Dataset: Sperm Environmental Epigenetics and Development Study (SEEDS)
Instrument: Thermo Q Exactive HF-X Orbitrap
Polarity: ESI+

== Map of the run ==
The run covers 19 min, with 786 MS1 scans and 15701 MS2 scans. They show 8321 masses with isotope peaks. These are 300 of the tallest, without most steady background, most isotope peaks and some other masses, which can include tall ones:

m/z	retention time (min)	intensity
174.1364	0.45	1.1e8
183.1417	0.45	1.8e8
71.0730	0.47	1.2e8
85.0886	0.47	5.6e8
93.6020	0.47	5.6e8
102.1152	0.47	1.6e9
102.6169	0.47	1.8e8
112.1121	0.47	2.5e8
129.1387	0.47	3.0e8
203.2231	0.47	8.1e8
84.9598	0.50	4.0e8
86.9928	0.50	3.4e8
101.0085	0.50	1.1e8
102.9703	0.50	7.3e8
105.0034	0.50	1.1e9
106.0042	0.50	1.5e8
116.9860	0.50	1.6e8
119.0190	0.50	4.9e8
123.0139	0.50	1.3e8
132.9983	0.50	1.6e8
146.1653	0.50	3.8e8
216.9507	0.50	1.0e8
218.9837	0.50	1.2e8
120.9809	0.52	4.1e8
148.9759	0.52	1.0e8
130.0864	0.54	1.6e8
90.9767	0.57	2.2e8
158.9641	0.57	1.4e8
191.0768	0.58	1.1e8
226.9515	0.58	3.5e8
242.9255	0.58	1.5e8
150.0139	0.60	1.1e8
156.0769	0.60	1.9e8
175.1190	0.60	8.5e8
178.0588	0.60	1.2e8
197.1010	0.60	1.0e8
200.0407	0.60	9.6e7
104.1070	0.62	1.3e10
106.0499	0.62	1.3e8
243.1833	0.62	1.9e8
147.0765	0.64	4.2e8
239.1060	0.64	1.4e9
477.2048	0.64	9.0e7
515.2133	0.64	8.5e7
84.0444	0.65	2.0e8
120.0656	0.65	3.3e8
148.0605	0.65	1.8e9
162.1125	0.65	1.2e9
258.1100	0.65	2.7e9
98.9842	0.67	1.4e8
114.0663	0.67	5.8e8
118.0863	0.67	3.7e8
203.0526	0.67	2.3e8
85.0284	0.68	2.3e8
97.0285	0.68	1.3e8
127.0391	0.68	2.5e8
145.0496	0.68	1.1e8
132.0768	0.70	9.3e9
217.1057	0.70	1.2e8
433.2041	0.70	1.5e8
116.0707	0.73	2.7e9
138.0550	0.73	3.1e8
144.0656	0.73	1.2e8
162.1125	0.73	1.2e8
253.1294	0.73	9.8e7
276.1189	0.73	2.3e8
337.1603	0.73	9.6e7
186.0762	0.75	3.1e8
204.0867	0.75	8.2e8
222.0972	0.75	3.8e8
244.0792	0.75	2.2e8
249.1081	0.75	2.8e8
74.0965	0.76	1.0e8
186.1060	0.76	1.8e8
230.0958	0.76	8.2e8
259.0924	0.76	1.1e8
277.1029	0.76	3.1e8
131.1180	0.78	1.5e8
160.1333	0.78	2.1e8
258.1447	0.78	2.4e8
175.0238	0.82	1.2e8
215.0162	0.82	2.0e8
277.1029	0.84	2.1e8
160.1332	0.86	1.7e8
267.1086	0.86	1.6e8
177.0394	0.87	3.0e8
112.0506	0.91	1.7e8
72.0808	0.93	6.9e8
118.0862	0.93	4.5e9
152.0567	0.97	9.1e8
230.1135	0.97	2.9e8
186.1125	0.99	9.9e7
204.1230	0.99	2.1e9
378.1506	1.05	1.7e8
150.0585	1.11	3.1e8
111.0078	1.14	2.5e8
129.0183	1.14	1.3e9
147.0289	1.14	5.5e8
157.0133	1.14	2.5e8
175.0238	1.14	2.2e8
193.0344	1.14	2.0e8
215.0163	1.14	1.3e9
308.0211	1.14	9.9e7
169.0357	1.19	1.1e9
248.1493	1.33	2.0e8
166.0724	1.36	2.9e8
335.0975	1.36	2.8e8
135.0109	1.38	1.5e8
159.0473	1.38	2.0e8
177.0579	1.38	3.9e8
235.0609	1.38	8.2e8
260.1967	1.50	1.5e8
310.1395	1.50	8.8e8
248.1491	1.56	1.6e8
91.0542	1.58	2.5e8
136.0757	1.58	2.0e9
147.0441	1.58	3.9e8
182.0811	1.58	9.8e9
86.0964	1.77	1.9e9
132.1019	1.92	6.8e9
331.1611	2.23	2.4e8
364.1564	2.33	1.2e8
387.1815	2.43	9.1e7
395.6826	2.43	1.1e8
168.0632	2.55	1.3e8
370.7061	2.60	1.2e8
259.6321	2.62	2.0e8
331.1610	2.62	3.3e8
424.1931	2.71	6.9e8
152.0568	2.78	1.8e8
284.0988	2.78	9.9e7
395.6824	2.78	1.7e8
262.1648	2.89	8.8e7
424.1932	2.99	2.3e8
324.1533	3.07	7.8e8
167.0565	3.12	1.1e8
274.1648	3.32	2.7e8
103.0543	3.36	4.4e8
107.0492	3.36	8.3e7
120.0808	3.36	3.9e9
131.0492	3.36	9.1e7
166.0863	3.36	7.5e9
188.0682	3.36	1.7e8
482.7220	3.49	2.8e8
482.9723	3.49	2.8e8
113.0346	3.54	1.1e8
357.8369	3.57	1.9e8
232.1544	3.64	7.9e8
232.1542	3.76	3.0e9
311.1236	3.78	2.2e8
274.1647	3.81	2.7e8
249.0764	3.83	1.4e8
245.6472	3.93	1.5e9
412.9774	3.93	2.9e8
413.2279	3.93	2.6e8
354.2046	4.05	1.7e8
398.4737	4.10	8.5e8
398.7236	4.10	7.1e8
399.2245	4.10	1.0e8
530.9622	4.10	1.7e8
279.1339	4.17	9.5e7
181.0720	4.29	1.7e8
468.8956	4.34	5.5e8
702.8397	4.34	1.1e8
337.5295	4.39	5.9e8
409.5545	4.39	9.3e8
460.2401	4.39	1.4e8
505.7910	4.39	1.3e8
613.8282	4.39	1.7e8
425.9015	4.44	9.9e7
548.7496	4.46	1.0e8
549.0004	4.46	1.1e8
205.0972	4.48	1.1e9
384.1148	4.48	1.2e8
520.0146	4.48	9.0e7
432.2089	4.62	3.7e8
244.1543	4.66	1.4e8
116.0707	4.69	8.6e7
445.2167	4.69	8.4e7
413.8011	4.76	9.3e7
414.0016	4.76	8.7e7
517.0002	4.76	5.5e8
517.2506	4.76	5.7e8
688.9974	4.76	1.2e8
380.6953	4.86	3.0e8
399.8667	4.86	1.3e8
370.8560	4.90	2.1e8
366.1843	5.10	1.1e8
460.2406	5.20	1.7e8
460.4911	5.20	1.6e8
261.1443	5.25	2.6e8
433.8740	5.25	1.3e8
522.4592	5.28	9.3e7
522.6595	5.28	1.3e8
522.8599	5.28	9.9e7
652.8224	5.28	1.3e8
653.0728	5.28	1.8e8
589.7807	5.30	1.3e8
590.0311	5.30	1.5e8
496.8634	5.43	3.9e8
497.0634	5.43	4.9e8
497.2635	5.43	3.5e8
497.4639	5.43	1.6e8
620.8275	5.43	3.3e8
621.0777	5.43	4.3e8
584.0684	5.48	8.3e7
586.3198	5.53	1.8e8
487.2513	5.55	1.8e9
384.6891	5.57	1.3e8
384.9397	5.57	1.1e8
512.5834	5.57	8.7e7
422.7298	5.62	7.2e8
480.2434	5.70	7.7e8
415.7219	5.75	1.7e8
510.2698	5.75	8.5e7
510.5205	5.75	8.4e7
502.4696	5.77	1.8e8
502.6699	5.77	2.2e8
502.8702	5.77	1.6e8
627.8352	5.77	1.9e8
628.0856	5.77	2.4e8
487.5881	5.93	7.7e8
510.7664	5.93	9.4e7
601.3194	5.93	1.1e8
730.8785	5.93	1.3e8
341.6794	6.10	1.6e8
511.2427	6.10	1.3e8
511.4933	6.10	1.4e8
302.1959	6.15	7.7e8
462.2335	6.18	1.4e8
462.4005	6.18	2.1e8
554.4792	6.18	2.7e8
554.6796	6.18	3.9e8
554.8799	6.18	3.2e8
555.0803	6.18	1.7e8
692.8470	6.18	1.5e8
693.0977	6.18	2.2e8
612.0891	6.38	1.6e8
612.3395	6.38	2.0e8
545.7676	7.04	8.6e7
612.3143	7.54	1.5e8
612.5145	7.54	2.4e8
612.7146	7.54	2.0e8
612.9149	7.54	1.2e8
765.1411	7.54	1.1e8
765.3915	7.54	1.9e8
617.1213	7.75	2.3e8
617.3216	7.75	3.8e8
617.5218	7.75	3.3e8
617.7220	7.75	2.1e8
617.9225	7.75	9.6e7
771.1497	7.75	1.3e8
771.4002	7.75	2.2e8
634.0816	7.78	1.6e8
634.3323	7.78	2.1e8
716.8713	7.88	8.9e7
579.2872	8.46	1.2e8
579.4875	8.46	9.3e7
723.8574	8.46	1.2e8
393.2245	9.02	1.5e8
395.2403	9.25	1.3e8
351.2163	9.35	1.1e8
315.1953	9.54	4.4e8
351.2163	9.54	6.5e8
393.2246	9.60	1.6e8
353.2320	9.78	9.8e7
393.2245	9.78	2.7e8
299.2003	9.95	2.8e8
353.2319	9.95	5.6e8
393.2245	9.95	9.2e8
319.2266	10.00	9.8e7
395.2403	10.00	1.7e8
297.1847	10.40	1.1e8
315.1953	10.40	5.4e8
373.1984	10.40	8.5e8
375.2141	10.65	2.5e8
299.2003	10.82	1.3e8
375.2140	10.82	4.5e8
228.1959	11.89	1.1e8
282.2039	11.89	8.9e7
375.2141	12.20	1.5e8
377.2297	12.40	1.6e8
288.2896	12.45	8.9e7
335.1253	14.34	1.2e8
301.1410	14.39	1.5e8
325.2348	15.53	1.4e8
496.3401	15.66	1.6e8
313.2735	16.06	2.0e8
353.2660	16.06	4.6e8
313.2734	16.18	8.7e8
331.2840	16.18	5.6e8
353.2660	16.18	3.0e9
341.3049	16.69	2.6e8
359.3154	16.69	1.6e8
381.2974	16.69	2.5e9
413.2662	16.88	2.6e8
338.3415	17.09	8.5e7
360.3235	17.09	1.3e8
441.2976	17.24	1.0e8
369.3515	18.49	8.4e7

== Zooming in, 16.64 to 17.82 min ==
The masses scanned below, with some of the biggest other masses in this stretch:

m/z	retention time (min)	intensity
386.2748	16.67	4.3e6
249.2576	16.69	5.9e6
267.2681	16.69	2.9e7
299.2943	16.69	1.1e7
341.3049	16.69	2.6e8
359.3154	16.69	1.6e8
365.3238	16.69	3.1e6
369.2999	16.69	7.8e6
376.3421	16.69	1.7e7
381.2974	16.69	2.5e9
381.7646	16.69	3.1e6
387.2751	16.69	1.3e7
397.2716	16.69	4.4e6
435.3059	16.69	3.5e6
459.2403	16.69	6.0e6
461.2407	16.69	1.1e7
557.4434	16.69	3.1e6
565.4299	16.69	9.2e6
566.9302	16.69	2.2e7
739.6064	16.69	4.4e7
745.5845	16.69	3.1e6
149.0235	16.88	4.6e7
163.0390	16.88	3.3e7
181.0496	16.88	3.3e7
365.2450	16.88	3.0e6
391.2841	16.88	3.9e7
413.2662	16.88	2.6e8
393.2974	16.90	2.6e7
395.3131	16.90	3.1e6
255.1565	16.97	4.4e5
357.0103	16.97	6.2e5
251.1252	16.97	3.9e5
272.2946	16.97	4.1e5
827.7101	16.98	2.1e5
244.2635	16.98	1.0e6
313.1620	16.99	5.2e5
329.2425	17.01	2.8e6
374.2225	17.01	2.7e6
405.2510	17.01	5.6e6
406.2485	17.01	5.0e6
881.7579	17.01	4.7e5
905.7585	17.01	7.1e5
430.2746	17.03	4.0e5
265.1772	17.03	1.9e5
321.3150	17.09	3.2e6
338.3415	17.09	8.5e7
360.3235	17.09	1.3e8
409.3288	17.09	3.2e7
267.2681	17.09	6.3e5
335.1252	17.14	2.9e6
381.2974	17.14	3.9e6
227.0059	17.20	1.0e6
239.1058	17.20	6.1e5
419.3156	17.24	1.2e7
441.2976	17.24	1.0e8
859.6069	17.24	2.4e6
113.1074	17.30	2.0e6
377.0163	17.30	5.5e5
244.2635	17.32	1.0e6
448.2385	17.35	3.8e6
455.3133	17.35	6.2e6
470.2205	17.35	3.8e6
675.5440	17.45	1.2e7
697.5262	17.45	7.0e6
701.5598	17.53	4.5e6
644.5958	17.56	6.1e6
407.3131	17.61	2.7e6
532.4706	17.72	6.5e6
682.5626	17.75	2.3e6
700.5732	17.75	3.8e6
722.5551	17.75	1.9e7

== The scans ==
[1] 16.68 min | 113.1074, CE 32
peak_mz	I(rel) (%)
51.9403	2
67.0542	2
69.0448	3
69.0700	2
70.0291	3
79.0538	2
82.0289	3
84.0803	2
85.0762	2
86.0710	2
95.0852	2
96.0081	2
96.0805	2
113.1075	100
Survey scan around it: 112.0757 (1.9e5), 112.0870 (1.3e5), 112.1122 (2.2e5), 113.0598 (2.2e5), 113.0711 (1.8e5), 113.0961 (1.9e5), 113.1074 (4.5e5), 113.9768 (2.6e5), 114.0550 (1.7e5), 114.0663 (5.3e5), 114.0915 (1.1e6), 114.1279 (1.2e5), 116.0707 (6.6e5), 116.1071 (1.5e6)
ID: The ion is C6H13N2+. The spectrum may be mixed.

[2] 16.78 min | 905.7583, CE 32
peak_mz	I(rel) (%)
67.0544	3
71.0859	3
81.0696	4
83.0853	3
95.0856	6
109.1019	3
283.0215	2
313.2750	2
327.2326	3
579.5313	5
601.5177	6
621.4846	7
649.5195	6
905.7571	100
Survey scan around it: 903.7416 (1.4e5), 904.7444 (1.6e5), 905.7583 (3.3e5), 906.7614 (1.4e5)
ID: Ion formula probably C57H102NaO6+.
Fragment ions: m/z 67.0544 C5H7+; m/z 71.0859 C5H11+; m/z 81.0696 C6H9+; m/z 83.0853 C6H11+; m/z 95.0856 C7H11+; m/z 109.1019 C8H13+; m/z 313.2750 C19H37O3+; m/z 327.2326 C22H31O2+; m/z 579.5313 C35H72NaO4+; m/z 621.4846 C39H66NaO4+; m/z 649.5195 C41H70NaO4+; m/z 905.7571 precursor

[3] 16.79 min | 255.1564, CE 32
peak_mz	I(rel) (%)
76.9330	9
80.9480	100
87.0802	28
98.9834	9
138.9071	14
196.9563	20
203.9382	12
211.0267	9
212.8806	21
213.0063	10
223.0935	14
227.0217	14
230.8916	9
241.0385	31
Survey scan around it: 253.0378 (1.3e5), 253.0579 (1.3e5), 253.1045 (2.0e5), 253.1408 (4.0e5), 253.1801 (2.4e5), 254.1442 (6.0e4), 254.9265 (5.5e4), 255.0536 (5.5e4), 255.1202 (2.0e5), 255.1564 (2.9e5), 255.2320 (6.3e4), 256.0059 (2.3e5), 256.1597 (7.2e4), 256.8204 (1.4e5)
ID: Low-mass fragments fit 87.0802 C5H11O+. No confident formula. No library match. The spectrum may be mixed.

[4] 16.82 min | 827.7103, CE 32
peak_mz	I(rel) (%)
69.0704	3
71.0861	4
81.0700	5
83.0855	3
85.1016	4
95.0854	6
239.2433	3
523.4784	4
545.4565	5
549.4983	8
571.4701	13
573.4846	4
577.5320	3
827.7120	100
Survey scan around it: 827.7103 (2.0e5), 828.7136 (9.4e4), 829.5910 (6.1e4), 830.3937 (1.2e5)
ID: Ion formula probably C51H96NaO6+. This spectrum alone may not be enough to confirm it. (p = 0.62).
Fragment ions: m/z 69.0704 C5H9+; m/z 71.0861 C5H11+; m/z 81.0700 C6H9+; m/z 83.0855 C6H11+; m/z 85.1016 C6H13+; m/z 95.0854 C7H11+; m/z 571.4701 C35H64NaO4+; m/z 573.4846 C35H66NaO4+; m/z 577.5320 C39H70NaO+; m/z 827.7120 precursor

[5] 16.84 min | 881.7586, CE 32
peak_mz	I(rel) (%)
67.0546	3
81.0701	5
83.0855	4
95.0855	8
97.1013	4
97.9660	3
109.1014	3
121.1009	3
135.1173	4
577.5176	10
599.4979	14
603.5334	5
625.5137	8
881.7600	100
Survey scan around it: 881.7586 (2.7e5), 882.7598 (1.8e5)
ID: The ion is C55H102NaO6+. (p = 0.96). Class: Glycerolipids.
Fragment ions: m/z 67.0546 C5H7+; m/z 81.0701 C6H9+; m/z 83.0855 C6H11+; m/z 95.0855 C7H11+; m/z 97.1013 C7H13+; m/z 109.1014 C8H13+; m/z 121.1009 C9H13+; m/z 135.1173 C10H15+; m/z 881.7600 precursor

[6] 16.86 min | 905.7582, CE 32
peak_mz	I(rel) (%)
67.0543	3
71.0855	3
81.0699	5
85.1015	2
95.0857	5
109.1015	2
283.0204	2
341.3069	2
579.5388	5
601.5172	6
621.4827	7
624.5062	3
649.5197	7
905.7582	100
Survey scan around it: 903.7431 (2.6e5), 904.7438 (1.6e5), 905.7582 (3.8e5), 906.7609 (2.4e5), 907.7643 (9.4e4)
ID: Ion formula probably C57H102NaO6+. (p = 0.78). Class: Glycerolipids.
Fragment ions: m/z 67.0543 C5H7+; m/z 71.0855 C5H11+; m/z 81.0699 C6H9+; m/z 85.1015 C6H13+; m/z 95.0857 C7H11+; m/z 109.1015 C8H13+; m/z 601.5172 C37H70NaO4+; m/z 649.5197 C41H70NaO4+; m/z 905.7582 precursor

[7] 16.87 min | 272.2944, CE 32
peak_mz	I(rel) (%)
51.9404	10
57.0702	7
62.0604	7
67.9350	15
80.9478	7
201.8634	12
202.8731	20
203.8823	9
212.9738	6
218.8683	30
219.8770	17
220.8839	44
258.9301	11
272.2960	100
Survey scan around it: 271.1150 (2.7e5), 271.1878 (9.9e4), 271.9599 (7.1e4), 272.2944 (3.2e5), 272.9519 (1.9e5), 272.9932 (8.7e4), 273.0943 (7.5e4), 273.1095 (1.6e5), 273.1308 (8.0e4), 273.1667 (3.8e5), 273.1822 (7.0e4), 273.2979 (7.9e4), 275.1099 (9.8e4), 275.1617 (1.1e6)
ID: Likely inorganic or metal-containing ion. (p = 0.80) The spectrum may be mixed.

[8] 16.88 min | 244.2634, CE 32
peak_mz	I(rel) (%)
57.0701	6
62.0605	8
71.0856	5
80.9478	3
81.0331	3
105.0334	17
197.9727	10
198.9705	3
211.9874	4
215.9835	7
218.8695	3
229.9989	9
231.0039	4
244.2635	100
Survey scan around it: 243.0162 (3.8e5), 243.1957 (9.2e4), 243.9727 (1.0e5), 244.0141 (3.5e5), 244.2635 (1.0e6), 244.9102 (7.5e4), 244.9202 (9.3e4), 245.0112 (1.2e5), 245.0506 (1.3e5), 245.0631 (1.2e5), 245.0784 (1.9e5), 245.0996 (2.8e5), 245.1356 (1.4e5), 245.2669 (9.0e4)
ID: C15H34NO+; most likely C15H33NO as [M+H]+. No structure assigned.

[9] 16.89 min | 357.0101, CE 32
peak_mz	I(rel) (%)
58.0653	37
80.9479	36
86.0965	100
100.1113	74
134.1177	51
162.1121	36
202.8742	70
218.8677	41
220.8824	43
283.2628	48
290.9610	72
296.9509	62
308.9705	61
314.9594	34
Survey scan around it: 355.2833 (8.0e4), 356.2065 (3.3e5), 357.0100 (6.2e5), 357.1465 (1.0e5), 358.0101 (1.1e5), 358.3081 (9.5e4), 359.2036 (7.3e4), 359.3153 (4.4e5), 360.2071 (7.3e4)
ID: Likely inorganic or metal-containing ion. (p = 0.80)

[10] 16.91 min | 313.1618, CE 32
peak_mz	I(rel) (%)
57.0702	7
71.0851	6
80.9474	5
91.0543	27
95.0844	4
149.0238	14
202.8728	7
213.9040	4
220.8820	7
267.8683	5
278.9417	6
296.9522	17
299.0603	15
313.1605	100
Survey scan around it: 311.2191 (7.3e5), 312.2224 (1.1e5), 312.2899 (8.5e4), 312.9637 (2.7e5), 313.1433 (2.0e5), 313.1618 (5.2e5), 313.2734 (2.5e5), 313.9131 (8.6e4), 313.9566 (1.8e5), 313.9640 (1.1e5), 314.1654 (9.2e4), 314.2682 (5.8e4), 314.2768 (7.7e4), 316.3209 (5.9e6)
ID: Low-mass fragments fit 91.0543 C7H7+, 71.0851 C5H11+, 57.0702 C4H9+. Often a marker: 91.0543 (benzyl or tropylium); isomers are possible. No confident formula. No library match. The spectrum may be mixed.

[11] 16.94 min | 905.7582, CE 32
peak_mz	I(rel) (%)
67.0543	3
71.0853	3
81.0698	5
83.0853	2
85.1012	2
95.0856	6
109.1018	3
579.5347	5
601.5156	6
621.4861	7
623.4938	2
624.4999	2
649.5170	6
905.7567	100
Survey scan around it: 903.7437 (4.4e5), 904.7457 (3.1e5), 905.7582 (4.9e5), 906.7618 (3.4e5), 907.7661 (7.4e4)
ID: Ion formula probably C57H102NaO6+.
Fragment ions: m/z 67.0543 C5H7+; m/z 71.0853 C5H11+; m/z 81.0698 C6H9+; m/z 83.0853 C6H11+; m/z 85.1012 C6H13+; m/z 95.0856 C7H11+; m/z 109.1018 C8H13+; m/z 601.5156 C37H70NaO4+; m/z 621.4861 C39H66NaO4+; m/z 649.5170 C41H70NaO4+; m/z 905.7567 precursor

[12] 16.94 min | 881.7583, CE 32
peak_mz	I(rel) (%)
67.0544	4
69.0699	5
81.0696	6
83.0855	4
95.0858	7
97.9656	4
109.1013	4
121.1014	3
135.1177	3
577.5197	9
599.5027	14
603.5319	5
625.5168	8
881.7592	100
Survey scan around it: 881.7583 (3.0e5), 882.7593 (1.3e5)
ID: C55H102NaO6+; most likely C55H102O6 as [M+Na]+. No structure assigned. (p = 0.90).
Fragment ions: m/z 67.0544 C5H7+; m/z 69.0699 C5H9+; m/z 81.0696 C6H9+; m/z 83.0855 C6H11+; m/z 95.0858 C7H11+; m/z 109.1013 C8H13+; m/z 121.1014 C9H13+; m/z 135.1177 C10H15+; m/z 577.5197 C37H69O4+; m/z 603.5319 C37H72NaO4+; m/z 625.5168 C39H70NaO4+; m/z 881.7592 precursor

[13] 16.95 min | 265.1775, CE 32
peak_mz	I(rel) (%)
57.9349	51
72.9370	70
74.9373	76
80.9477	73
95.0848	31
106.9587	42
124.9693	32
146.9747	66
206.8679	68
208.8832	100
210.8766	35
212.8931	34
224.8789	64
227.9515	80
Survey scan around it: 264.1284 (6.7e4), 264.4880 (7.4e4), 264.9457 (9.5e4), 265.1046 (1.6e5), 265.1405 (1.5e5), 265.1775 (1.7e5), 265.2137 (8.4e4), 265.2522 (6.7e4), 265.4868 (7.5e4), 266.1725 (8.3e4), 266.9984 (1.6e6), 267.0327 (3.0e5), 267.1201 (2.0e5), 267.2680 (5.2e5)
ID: No confident formula. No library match. The spectrum may be mixed.

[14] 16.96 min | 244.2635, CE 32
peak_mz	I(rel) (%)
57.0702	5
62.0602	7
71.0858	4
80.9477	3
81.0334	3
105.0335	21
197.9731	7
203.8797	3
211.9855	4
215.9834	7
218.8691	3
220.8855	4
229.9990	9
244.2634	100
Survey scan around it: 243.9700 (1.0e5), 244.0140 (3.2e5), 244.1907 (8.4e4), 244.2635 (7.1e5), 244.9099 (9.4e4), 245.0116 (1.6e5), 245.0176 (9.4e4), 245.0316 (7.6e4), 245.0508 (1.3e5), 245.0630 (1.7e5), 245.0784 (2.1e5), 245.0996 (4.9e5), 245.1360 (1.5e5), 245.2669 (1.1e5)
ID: C15H34NO+; most likely C15H33NO as [M+H]+. No structure assigned. The spectrum may be mixed.

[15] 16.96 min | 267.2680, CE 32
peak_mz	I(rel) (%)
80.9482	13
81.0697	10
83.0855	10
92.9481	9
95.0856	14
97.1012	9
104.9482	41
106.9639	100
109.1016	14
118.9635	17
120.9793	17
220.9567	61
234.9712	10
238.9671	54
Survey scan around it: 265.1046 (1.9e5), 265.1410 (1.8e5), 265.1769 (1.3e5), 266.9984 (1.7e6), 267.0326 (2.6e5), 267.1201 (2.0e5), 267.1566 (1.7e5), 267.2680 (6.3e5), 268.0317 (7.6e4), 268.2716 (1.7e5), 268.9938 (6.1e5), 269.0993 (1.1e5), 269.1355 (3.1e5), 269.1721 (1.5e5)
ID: Ion formula probably C18H35O+. Much of the strong signal is not assigned to this ion. The spectrum may be mixed.

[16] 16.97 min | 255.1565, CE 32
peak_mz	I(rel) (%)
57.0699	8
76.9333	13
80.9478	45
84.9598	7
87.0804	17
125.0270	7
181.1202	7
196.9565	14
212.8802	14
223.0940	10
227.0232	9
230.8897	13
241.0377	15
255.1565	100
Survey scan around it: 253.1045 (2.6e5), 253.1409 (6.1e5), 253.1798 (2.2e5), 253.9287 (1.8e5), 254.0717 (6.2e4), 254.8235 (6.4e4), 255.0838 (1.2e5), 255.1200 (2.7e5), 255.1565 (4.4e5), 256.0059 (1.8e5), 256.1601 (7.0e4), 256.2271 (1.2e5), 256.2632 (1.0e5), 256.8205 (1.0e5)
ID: Low-mass fragments fit 87.0804 C5H11O+, 57.0699 C4H9+. No confident formula. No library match. The spectrum may be mixed.

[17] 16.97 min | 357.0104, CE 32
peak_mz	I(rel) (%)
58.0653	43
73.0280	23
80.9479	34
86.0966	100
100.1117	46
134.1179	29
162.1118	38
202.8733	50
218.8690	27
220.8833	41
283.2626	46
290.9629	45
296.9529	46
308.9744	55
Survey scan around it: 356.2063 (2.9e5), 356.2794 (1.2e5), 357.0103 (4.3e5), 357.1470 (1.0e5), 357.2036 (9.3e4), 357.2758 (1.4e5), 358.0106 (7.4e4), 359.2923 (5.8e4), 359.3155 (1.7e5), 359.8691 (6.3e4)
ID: Likely inorganic or metal-containing ion. (p = 0.80) The spectrum may be mixed.

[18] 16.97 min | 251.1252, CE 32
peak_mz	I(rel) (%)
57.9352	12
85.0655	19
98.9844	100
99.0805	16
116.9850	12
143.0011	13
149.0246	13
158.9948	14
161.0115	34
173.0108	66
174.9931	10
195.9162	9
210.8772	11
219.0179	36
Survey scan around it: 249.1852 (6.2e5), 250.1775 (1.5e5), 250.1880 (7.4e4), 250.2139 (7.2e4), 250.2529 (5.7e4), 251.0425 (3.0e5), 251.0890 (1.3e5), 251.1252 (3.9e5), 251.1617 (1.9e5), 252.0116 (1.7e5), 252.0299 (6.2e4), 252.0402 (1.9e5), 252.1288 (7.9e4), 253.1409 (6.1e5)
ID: Low-mass fragments fit 99.0805 C6H11O+, 85.0655 C5H9O+. No confident formula. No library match. The spectrum may be mixed.

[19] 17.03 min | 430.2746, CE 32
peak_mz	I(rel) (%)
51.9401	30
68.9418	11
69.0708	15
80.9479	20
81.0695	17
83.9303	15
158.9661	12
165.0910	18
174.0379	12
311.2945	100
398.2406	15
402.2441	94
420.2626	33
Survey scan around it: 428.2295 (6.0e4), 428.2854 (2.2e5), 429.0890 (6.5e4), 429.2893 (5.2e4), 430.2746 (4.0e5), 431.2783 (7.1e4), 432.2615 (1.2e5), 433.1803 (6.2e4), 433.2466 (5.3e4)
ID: Losses from the precursor: C2H4 to 402.2441. Low-mass fragments fit 81.0695 C6H9+. No confident formula. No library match.

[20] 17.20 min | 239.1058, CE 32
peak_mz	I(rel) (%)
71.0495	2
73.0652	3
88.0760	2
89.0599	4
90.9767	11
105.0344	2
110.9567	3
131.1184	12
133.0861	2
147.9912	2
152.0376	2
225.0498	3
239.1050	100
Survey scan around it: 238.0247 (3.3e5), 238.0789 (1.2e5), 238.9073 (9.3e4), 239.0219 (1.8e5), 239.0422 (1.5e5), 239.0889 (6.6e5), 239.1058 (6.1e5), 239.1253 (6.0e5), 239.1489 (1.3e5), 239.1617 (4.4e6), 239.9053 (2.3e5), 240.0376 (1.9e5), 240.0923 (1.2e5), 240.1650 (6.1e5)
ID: Ion formula probably C8H19N2O4S+. This spectrum alone may not be enough to confirm it. (p = 0.74) The spectrum may be mixed.
Possible structures for C8H18N2O4S [M+H]+ (probability): 4-(2-Hydroxyethyl)-1-piperazineethanesulfonic acid, O=S(=O)(O)CCN1CCN(CCO)CC1, p=0.35; not listed, p=0.65
Fragment ions: m/z 71.0495 C4H7O+; m/z 73.0652 C4H9O+; m/z 88.0760 C4H10NO+; m/z 89.0599 C4H9O2+; m/z 105.0344 C7H5O+; m/z 131.1184 C6H15N2O+; m/z 133.0861 C6H13O3+; m/z 152.0376 C4H10NO3S+ (C4H9NO lost); m/z 239.1050 precursor

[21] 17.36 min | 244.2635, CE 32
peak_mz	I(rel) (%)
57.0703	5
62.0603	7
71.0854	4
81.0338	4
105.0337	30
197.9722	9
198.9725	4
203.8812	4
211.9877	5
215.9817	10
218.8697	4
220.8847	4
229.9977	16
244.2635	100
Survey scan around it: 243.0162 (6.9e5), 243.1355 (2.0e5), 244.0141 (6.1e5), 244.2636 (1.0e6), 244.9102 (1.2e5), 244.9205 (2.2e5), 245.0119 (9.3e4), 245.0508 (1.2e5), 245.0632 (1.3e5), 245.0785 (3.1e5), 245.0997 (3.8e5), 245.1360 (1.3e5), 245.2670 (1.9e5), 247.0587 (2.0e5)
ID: C15H34NO+; most likely C15H33NO as [M+H]+. No structure assigned. The spectrum may be mixed.

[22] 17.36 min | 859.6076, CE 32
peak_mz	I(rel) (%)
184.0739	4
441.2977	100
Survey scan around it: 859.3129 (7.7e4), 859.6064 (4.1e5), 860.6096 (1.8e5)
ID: Ion formula probably C52H84NaO8+. (p = 0.86). Class: Benzene and substituted derivatives.
Fragment ions: m/z 441.2977 C26H42NaO4+

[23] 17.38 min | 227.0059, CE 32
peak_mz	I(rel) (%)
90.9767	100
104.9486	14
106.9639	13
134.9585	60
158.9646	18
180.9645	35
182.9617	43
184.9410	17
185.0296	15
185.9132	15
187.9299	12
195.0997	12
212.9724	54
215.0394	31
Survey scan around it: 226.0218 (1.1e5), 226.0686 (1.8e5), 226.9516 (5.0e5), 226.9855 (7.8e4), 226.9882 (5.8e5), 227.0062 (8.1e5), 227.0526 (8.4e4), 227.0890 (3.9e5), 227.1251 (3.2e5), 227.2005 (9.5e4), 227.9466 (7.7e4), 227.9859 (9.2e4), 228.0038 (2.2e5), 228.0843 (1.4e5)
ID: Likely inorganic or metal-containing ion. (p = 0.80) The spectrum may be mixed.

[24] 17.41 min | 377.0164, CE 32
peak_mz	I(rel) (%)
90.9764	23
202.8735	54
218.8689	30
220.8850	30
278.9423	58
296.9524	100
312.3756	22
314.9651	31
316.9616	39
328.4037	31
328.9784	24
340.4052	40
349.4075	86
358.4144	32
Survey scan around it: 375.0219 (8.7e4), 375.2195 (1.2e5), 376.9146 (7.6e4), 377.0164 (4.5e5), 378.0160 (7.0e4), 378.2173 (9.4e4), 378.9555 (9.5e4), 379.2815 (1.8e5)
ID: Likely inorganic or metal-containing ion. A better scan would help confirm this. (p = 0.78)

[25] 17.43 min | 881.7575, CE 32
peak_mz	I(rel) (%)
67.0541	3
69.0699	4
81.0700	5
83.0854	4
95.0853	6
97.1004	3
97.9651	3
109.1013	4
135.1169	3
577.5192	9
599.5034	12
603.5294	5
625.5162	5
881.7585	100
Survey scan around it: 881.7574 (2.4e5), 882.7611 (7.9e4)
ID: C55H102NaO6+; most likely C55H102O6 as [M+Na]+. No structure assigned. (p = 0.91). Class: Glycerolipids.
Fragment ions: m/z 67.0541 C5H7+; m/z 69.0699 C5H9+; m/z 81.0700 C6H9+; m/z 83.0854 C6H11+; m/z 95.0853 C7H11+; m/z 97.1004 C7H13+; m/z 109.1013 C8H13+; m/z 135.1169 C10H15+; m/z 625.5162 C39H70NaO4+; m/z 881.7585 precursor

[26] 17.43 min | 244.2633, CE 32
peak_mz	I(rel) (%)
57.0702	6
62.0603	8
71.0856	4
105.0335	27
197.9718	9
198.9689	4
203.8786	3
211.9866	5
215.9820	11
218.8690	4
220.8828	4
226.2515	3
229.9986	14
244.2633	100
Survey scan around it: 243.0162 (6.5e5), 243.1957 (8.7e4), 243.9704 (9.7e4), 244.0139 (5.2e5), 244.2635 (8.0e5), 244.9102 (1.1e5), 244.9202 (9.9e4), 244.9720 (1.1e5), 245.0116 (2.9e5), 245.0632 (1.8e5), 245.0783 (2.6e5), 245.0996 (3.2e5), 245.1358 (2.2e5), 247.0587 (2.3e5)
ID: C15H34NO+; most likely C15H33NO as [M+H]+. No structure assigned. The spectrum may be mixed.

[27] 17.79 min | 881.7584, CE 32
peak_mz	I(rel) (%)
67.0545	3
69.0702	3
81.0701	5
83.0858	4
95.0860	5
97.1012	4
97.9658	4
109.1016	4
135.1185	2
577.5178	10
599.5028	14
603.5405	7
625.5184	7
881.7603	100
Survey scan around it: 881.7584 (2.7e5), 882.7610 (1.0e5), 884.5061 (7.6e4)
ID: C55H102NaO6+; most likely C55H102O6 as [M+Na]+. No structure assigned. (p = 0.90). Class: Glycerolipids.
Fragment ions: m/z 67.0545 C5H7+; m/z 69.0702 C5H9+; m/z 81.0701 C6H9+; m/z 83.0858 C6H11+; m/z 95.0860 C7H11+; m/z 97.1012 C7H13+; m/z 109.1016 C8H13+; m/z 625.5184 C39H70NaO4+; m/z 881.7603 precursor

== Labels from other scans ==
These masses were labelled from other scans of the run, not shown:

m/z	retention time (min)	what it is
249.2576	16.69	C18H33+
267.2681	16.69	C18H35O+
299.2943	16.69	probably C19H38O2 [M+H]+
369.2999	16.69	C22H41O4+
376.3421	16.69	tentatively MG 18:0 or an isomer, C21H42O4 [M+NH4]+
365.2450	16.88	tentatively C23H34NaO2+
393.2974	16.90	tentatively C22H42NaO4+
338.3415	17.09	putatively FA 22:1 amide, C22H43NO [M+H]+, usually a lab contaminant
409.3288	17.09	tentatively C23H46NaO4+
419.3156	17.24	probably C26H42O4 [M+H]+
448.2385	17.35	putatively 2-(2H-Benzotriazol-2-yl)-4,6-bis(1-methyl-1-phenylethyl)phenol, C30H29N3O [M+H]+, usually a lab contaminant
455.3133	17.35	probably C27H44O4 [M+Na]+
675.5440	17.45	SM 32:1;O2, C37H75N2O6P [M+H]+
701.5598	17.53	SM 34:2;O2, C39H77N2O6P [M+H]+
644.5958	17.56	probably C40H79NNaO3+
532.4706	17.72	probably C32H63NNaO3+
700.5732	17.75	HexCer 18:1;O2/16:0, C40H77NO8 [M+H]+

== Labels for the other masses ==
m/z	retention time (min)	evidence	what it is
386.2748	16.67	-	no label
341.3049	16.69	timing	probably [M+H-H2O]+ of the molecule that gives 376.3421 (tentatively MG 18:0 or an isomer)
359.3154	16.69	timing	probably [M+H]+ of the molecule that gives 376.3421 (tentatively MG 18:0 or an isomer)
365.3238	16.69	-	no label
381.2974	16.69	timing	probably [M+Na]+ of the molecule that gives 376.3421 (tentatively MG 18:0 or an isomer)
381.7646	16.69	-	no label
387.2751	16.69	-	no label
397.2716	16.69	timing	probably [M+K]+ of the molecule that gives 376.3421 (tentatively MG 18:0 or an isomer)
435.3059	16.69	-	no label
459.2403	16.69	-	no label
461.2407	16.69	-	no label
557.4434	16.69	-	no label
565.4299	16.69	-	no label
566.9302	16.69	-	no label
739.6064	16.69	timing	probably [2M+Na]+ of the molecule that gives 376.3421 (tentatively MG 18:0 or an isomer)
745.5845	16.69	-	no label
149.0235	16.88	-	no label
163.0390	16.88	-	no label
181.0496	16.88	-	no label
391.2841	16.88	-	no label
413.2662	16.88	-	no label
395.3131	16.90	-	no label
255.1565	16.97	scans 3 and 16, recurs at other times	no label (perhaps background, or a peak's tail)
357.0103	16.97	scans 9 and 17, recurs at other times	probably an inorganic or metal-containing ion (perhaps background, or a peak's tail)
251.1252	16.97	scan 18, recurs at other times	no label (perhaps background, or a peak's tail)
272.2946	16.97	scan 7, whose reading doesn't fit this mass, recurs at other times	no label (perhaps background, or a peak's tail)
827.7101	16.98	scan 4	tentatively C51H96NaO6+
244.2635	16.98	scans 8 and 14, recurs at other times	probably C15H33NO [M+H]+ (perhaps background, or a peak's tail)
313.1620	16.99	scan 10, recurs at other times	no label (perhaps background, or a peak's tail)
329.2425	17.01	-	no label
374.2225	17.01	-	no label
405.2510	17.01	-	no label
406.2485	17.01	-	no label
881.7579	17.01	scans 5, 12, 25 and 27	probably C55H102O6 [M+Na]+
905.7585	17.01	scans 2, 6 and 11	tentatively C57H102NaO6+
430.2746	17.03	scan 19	no label
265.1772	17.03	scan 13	no label
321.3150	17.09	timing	probably [M+H-NH3]+ of the molecule that gives 338.3415 (putatively FA 22:1 amide), usually a lab contaminant
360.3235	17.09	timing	probably [M+Na]+ of the molecule that gives 338.3415 (putatively FA 22:1 amide), usually a lab contaminant
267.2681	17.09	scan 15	tentatively C18H35O+ (the spectrum may be mixed)
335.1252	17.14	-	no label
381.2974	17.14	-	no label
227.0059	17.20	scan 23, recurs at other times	probably an inorganic or metal-containing ion (perhaps background, or a peak's tail)
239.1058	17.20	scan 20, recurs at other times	tentatively C8H19N2O4S+ (the spectrum may be mixed) (perhaps background, or a peak's tail)
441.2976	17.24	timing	probably [M+Na]+ of the molecule that gives 419.3156 (C26H42O4)
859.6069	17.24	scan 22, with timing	probably [2M+Na]+ of the molecule that gives 419.3156 (C26H42O4)
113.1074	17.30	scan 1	probably C6H13N2+ (the spectrum may be mixed)
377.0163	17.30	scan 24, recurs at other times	probably an inorganic or metal-containing ion (perhaps background, or a peak's tail)
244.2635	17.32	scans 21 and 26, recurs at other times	probably C15H33NO [M+H]+ (the spectrum may be mixed) (perhaps background, or a peak's tail)
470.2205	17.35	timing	probably [M+Na]+ of the molecule that gives 448.2385 (C30H29N3O), usually a lab contaminant
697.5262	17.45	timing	probably [M+Na]+ of the molecule that gives 675.5440 (SM 32:1;O2)
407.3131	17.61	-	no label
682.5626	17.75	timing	probably [M+H-H2O]+ of the molecule that gives 700.5732 (HexCer 18:1;O2/16:0)
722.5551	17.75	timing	probably [M+Na]+ of the molecule that gives 700.5732 (HexCer 18:1;O2/16:0)

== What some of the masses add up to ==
- At 16.69 min, 6 masses probably come from one molecule, tentatively MG 18:0 or an isomer (C21H42O4): 376.3421 [M+NH4]+, 359.3154 [M+H]+, 381.2974 [M+Na]+, 397.2716 [M+K]+, 341.3049 [M+H-H2O]+ and 739.6064 [2M+Na]+.
- At 17.09 min, 3 masses probably come from one molecule, putatively FA 22:1 amide (C22H43NO), usually a lab contaminant: 338.3415 [M+H]+, 360.3235 [M+Na]+ and 321.3150 [M+H-NH3]+.
- At 17.24 min, 3 masses probably come from one molecule, C26H42O4: 419.3156 [M+H]+, 441.2976 [M+Na]+ and 859.6069 [2M+Na]+.
- At 17.35 min, 2 masses probably come from one molecule, putatively 2-(2H-Benzotriazol-2-yl)-4,6-bis(1-methyl-1-phenylethyl)phenol (C30H29N3O), usually a lab contaminant: 448.2385 [M+H]+ and 470.2205 [M+Na]+.
- At 17.45 min, 2 masses probably come from one molecule, SM 32:1;O2 (C37H75N2O6P): 675.5440 [M+H]+ and 697.5262 [M+Na]+.
- At 17.75 min, 3 masses probably come from one molecule, HexCer 18:1;O2/16:0 (C40H77NO8): 700.5732 [M+H]+, 722.5551 [M+Na]+ and 682.5626 [M+H-H2O]+.